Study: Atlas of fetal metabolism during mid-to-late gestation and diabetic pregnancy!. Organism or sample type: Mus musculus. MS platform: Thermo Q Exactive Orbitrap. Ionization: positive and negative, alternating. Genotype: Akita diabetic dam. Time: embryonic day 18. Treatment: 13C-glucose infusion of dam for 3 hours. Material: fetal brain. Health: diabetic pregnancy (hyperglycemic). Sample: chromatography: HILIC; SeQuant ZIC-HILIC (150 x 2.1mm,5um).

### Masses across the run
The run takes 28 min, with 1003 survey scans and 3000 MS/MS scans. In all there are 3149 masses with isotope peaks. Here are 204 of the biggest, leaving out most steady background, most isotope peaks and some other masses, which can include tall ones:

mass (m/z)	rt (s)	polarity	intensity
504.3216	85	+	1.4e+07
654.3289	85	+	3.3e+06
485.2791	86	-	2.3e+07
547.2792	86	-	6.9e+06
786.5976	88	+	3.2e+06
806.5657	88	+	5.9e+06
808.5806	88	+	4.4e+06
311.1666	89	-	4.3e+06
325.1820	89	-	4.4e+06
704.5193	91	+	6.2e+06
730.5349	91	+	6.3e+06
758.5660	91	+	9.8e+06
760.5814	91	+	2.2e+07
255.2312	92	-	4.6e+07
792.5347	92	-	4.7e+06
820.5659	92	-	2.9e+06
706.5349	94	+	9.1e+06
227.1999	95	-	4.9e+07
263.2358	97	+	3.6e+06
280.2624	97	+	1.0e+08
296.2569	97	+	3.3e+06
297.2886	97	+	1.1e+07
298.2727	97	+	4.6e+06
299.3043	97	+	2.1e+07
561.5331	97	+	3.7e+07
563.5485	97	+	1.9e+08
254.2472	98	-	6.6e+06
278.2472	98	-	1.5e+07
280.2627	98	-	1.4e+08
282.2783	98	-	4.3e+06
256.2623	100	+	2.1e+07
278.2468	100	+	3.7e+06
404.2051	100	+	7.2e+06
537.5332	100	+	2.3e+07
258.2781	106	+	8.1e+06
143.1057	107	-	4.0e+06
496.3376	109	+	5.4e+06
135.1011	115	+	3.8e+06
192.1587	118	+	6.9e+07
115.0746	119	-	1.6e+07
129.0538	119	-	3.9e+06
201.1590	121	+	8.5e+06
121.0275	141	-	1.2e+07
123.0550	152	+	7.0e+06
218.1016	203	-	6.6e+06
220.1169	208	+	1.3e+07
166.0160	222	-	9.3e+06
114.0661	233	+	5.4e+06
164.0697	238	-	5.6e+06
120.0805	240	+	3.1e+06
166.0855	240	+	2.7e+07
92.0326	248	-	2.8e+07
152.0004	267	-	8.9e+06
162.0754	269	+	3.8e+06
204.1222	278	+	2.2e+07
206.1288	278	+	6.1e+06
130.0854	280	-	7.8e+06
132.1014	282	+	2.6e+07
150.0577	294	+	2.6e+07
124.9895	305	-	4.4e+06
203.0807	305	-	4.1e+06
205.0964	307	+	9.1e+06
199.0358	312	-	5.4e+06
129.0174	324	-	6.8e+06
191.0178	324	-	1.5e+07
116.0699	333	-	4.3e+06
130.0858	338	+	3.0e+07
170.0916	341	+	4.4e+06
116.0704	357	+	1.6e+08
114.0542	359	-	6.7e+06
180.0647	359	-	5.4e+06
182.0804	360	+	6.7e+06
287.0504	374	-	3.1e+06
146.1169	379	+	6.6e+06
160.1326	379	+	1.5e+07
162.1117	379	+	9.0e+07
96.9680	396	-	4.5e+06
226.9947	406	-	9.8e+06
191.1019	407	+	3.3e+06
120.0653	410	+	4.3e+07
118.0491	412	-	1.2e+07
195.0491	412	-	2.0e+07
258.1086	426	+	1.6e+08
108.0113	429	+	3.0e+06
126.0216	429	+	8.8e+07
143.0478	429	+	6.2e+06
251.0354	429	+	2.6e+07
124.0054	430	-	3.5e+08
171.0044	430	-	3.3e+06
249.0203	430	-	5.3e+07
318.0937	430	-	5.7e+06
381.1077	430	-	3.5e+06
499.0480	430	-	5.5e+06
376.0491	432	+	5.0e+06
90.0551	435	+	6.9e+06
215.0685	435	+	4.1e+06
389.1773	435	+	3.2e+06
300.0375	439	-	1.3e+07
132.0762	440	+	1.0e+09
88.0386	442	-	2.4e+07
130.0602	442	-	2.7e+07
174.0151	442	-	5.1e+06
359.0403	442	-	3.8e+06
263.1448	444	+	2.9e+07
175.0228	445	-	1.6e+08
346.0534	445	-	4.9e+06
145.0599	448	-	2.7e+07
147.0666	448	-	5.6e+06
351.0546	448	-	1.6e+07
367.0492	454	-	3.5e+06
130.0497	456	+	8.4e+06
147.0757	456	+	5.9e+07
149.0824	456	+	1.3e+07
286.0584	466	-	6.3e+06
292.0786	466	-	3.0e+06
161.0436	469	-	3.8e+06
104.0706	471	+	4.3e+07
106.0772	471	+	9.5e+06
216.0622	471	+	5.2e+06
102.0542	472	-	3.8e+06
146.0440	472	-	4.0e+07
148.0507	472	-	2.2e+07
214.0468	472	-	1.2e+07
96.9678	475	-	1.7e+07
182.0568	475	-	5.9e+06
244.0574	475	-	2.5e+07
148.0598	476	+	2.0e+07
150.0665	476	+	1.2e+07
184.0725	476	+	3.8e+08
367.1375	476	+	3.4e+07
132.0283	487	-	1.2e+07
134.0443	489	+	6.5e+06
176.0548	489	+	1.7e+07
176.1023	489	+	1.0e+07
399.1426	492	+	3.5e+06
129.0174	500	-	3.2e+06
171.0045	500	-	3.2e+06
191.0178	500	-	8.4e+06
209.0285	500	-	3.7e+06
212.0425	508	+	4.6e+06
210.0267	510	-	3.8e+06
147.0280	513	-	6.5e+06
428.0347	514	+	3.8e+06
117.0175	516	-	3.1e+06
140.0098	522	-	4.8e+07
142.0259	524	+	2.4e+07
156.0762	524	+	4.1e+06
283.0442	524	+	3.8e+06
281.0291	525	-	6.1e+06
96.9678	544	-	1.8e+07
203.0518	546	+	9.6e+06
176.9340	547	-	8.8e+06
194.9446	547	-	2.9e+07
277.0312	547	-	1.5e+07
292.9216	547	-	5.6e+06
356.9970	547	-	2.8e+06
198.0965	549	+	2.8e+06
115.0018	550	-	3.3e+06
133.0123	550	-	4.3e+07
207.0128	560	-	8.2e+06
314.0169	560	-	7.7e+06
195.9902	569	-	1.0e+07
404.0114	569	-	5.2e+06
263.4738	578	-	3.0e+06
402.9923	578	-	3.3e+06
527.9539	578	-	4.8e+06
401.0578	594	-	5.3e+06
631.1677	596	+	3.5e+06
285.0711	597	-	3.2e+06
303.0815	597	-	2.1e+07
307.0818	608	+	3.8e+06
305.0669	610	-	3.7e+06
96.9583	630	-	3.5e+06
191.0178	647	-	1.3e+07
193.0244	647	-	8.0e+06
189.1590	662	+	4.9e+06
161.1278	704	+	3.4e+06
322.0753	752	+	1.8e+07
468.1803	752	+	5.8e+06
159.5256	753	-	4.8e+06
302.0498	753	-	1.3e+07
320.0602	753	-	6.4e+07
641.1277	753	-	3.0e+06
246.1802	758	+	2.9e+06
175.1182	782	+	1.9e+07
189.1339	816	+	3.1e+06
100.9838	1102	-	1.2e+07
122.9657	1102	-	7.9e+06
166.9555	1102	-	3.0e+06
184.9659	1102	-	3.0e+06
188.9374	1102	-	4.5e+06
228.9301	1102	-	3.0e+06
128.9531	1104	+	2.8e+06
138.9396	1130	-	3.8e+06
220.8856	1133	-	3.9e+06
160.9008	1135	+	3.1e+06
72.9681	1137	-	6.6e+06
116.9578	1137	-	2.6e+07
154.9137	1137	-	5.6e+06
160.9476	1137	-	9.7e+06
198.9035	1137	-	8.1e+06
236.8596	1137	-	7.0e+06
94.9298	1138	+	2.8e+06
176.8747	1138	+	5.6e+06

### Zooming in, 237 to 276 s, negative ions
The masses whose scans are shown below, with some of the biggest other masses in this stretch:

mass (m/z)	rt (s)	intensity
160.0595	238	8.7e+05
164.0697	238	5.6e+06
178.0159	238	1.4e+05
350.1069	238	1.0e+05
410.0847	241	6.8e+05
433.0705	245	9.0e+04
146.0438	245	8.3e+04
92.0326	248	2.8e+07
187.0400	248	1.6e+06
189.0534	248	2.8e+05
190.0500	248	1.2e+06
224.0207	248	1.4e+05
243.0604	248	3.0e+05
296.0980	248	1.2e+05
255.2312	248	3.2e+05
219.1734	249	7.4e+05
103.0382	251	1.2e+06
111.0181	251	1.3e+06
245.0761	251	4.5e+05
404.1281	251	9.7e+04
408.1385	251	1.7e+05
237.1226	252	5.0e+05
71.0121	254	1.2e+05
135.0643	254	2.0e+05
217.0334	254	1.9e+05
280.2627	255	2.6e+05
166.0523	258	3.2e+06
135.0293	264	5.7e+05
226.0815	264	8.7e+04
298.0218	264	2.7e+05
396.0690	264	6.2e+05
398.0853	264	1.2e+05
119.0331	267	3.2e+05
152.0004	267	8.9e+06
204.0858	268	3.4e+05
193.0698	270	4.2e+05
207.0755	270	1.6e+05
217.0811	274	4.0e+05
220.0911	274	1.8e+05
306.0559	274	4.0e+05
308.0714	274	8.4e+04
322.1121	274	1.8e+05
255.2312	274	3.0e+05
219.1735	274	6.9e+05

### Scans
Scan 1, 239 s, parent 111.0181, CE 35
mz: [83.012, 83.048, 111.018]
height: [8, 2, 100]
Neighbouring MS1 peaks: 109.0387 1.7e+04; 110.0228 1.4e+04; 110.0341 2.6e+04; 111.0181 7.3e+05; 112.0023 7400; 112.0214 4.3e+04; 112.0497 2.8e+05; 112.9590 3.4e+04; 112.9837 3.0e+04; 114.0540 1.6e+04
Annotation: Likely inorganic or metal-containing ion. A better scan would help confirm this.

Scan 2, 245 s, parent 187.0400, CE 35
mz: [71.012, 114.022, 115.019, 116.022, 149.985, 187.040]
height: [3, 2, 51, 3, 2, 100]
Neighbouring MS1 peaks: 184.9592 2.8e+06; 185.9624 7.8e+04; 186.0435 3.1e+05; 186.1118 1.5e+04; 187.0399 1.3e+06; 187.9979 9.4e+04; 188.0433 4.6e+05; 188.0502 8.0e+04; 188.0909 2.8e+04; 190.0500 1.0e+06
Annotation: Formula: undetermined. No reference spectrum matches.

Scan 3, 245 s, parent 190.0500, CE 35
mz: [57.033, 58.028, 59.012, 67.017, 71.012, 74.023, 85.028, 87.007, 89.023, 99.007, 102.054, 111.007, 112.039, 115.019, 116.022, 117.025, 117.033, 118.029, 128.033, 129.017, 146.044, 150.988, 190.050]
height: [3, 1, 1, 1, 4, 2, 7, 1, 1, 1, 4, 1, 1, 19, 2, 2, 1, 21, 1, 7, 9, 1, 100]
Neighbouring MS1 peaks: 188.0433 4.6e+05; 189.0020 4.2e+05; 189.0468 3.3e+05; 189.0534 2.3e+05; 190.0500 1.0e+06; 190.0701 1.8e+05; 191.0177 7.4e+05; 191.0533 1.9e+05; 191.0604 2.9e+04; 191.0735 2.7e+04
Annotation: C10H8NO3-; most likely C10H9NO3 as [M-H]-. No structure assigned.
Annotated peaks: 118.029 = C7H4NO- (C3H4O2 lost); 190.050 = precursor

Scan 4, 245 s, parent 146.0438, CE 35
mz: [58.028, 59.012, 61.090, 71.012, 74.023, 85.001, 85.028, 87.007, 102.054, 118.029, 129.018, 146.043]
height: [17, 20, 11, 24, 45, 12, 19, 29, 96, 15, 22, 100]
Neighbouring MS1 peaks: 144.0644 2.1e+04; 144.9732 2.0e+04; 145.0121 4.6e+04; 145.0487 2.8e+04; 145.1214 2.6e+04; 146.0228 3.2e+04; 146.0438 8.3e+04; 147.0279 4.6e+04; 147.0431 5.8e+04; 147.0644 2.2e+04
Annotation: Mass differences fit NH3 to 129.018, CO2 to 102.054, C2H5NO2 to 71.012. Low-mass fragments fit 58.028 C2H4NO-. Formula: undetermined. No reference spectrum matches.

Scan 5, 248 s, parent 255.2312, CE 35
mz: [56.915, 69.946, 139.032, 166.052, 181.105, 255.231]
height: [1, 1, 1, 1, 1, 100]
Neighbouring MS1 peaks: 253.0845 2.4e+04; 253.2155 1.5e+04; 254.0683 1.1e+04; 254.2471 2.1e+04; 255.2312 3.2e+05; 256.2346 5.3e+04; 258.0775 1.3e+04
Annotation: Ion formula probably C16H31O2-.

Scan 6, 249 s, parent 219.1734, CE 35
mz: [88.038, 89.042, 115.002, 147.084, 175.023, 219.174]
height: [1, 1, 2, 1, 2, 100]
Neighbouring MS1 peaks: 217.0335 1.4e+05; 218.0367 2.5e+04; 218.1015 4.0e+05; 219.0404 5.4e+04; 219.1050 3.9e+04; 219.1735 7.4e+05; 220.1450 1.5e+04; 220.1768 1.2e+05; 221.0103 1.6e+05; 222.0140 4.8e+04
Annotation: Ion formula C15H23O-; adduct and structure open. A better scan would help confirm this.

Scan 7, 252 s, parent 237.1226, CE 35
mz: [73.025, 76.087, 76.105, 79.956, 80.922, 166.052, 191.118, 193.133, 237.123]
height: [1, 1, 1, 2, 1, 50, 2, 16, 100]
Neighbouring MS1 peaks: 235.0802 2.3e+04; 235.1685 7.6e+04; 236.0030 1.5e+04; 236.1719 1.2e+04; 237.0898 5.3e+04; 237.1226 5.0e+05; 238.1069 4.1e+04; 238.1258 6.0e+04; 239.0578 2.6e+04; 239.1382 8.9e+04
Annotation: Ion formula probably C12H17N2O3-. A better scan would help confirm this.

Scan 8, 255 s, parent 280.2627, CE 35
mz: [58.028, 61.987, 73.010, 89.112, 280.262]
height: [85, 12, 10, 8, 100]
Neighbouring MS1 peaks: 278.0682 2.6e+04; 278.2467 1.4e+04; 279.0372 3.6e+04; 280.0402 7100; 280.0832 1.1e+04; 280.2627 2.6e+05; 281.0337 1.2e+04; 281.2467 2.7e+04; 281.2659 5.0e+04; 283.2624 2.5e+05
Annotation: Ion formula probably C18H34NO-.

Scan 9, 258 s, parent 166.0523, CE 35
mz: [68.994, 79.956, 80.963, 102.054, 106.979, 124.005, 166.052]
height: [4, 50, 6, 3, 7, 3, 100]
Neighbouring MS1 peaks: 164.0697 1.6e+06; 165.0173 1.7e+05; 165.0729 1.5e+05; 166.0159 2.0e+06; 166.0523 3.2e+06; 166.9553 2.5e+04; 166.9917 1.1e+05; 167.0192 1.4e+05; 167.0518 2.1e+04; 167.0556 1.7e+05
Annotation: Likely inorganic or metal-containing ion. A better scan would help confirm this.

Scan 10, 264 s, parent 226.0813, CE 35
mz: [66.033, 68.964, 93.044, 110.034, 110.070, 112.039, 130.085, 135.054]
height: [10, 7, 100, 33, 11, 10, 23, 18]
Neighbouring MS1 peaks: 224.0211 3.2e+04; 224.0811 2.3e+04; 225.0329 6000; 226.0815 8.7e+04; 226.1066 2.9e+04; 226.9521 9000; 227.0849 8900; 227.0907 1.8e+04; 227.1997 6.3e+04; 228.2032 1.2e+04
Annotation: [M-H]- of C9H13N3O4, probably Deoxycytidine, N=c1ccn(C2CC(O)C(CO)O2)c(O)n1.
Structure candidates for C9H13N3O4 [M-H]-, most likely first: Deoxycytidine, N=c1ccn(C2CC(O)C(CO)O2)c(O)n1, p=0.80; not listed, p=0.20

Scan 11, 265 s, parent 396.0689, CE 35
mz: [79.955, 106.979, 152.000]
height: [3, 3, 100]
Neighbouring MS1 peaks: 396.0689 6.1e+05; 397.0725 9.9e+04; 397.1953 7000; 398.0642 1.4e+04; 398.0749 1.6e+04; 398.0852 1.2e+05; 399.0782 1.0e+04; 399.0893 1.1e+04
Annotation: Formula candidates: C18H13F3NO6-, score 0.45. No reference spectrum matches.

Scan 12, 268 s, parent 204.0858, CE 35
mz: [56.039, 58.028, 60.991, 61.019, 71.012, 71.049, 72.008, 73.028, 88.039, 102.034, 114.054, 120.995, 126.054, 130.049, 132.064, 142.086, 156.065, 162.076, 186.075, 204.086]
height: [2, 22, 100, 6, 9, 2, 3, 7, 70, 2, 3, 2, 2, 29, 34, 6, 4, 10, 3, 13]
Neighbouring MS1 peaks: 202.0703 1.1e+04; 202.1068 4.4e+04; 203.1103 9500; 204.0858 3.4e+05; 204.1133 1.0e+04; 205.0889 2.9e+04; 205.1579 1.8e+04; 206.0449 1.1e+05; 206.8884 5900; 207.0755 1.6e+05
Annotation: Ion formula probably C8H14NO5-. The call may need more than this one scan. Much of the strong signal is not assigned to this ion.

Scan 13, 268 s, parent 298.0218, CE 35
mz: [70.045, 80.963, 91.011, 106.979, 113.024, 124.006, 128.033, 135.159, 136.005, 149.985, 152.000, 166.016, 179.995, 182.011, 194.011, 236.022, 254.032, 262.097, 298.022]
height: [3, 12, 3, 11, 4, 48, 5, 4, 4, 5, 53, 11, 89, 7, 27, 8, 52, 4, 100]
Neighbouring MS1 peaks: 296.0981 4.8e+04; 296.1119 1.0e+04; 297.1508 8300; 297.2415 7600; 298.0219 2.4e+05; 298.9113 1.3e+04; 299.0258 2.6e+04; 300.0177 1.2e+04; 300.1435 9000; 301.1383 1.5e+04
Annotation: Mass differences fit CO2 to 254.032. Formula candidates: C11H9ClN3O5-, score 0.20. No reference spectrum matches.

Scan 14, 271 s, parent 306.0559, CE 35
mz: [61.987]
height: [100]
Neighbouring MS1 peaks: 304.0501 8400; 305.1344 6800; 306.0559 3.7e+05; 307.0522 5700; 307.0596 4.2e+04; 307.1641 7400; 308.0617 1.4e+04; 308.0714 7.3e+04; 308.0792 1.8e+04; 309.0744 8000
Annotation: Likely inorganic or metal-containing ion. A better scan would help confirm this.

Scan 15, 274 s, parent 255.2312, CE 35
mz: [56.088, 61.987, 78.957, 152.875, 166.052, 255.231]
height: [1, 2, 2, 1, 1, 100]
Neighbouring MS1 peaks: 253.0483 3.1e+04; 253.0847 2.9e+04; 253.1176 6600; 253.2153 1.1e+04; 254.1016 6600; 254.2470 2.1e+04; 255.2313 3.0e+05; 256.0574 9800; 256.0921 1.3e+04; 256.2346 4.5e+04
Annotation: Ion formula probably C16H31O2-.

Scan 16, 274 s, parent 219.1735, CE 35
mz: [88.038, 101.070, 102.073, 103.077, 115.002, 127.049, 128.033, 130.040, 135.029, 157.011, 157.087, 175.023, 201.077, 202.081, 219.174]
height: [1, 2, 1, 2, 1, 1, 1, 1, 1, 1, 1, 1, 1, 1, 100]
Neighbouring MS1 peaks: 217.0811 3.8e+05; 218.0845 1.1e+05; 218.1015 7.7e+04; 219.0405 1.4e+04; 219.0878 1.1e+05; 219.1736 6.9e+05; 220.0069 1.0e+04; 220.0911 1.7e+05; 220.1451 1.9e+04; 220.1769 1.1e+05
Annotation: Ion formula probably C15H23O-. A better scan would help confirm this.

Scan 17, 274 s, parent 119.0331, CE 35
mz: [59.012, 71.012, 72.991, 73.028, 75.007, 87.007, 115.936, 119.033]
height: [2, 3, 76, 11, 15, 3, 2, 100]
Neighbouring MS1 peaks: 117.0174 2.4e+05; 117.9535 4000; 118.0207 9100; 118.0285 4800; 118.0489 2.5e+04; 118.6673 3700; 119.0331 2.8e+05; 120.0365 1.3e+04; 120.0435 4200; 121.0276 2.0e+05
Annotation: Mass differences fit CH2O2 to 73.028, C2H6O to 72.991. Formula: undetermined. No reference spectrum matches.

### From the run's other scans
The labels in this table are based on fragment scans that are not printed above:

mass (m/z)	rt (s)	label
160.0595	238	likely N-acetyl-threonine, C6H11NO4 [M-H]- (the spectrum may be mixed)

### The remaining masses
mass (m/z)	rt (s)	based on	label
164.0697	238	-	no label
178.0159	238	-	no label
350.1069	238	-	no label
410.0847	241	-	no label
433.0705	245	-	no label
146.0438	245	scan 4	no label
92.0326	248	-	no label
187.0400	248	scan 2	no label
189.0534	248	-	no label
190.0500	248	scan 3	probably C10H9NO3 [M-H]-
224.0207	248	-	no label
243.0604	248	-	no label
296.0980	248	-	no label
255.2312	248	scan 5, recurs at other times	tentatively C16H31O2- (perhaps background, or a peak's tail)
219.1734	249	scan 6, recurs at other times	probably C15H23O- (perhaps background, or a peak's tail)
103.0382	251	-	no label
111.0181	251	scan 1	probably an inorganic or metal-containing ion
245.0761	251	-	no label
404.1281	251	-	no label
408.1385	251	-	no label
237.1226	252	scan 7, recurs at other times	tentatively C12H17N2O3- (perhaps background, or a peak's tail)
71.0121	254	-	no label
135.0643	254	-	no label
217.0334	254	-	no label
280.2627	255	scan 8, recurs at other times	tentatively C18H34NO- (perhaps background, or a peak's tail)
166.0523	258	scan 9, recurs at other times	probably an inorganic or metal-containing ion (perhaps background, or a peak's tail)
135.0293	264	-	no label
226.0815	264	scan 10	likely Deoxycytidine, C9H13N3O4 [M-H]-
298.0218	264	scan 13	no label
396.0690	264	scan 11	no label
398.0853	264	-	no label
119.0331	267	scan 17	no label
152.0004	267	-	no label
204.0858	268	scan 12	tentatively C8H14NO5- (the spectrum may be mixed)
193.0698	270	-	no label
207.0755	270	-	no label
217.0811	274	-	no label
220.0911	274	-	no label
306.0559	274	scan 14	probably an inorganic or metal-containing ion
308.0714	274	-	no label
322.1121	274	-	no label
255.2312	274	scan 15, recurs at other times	tentatively C16H31O2- (perhaps background, or a peak's tail)
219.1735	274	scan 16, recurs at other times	tentatively C15H23O- (perhaps background, or a peak's tail)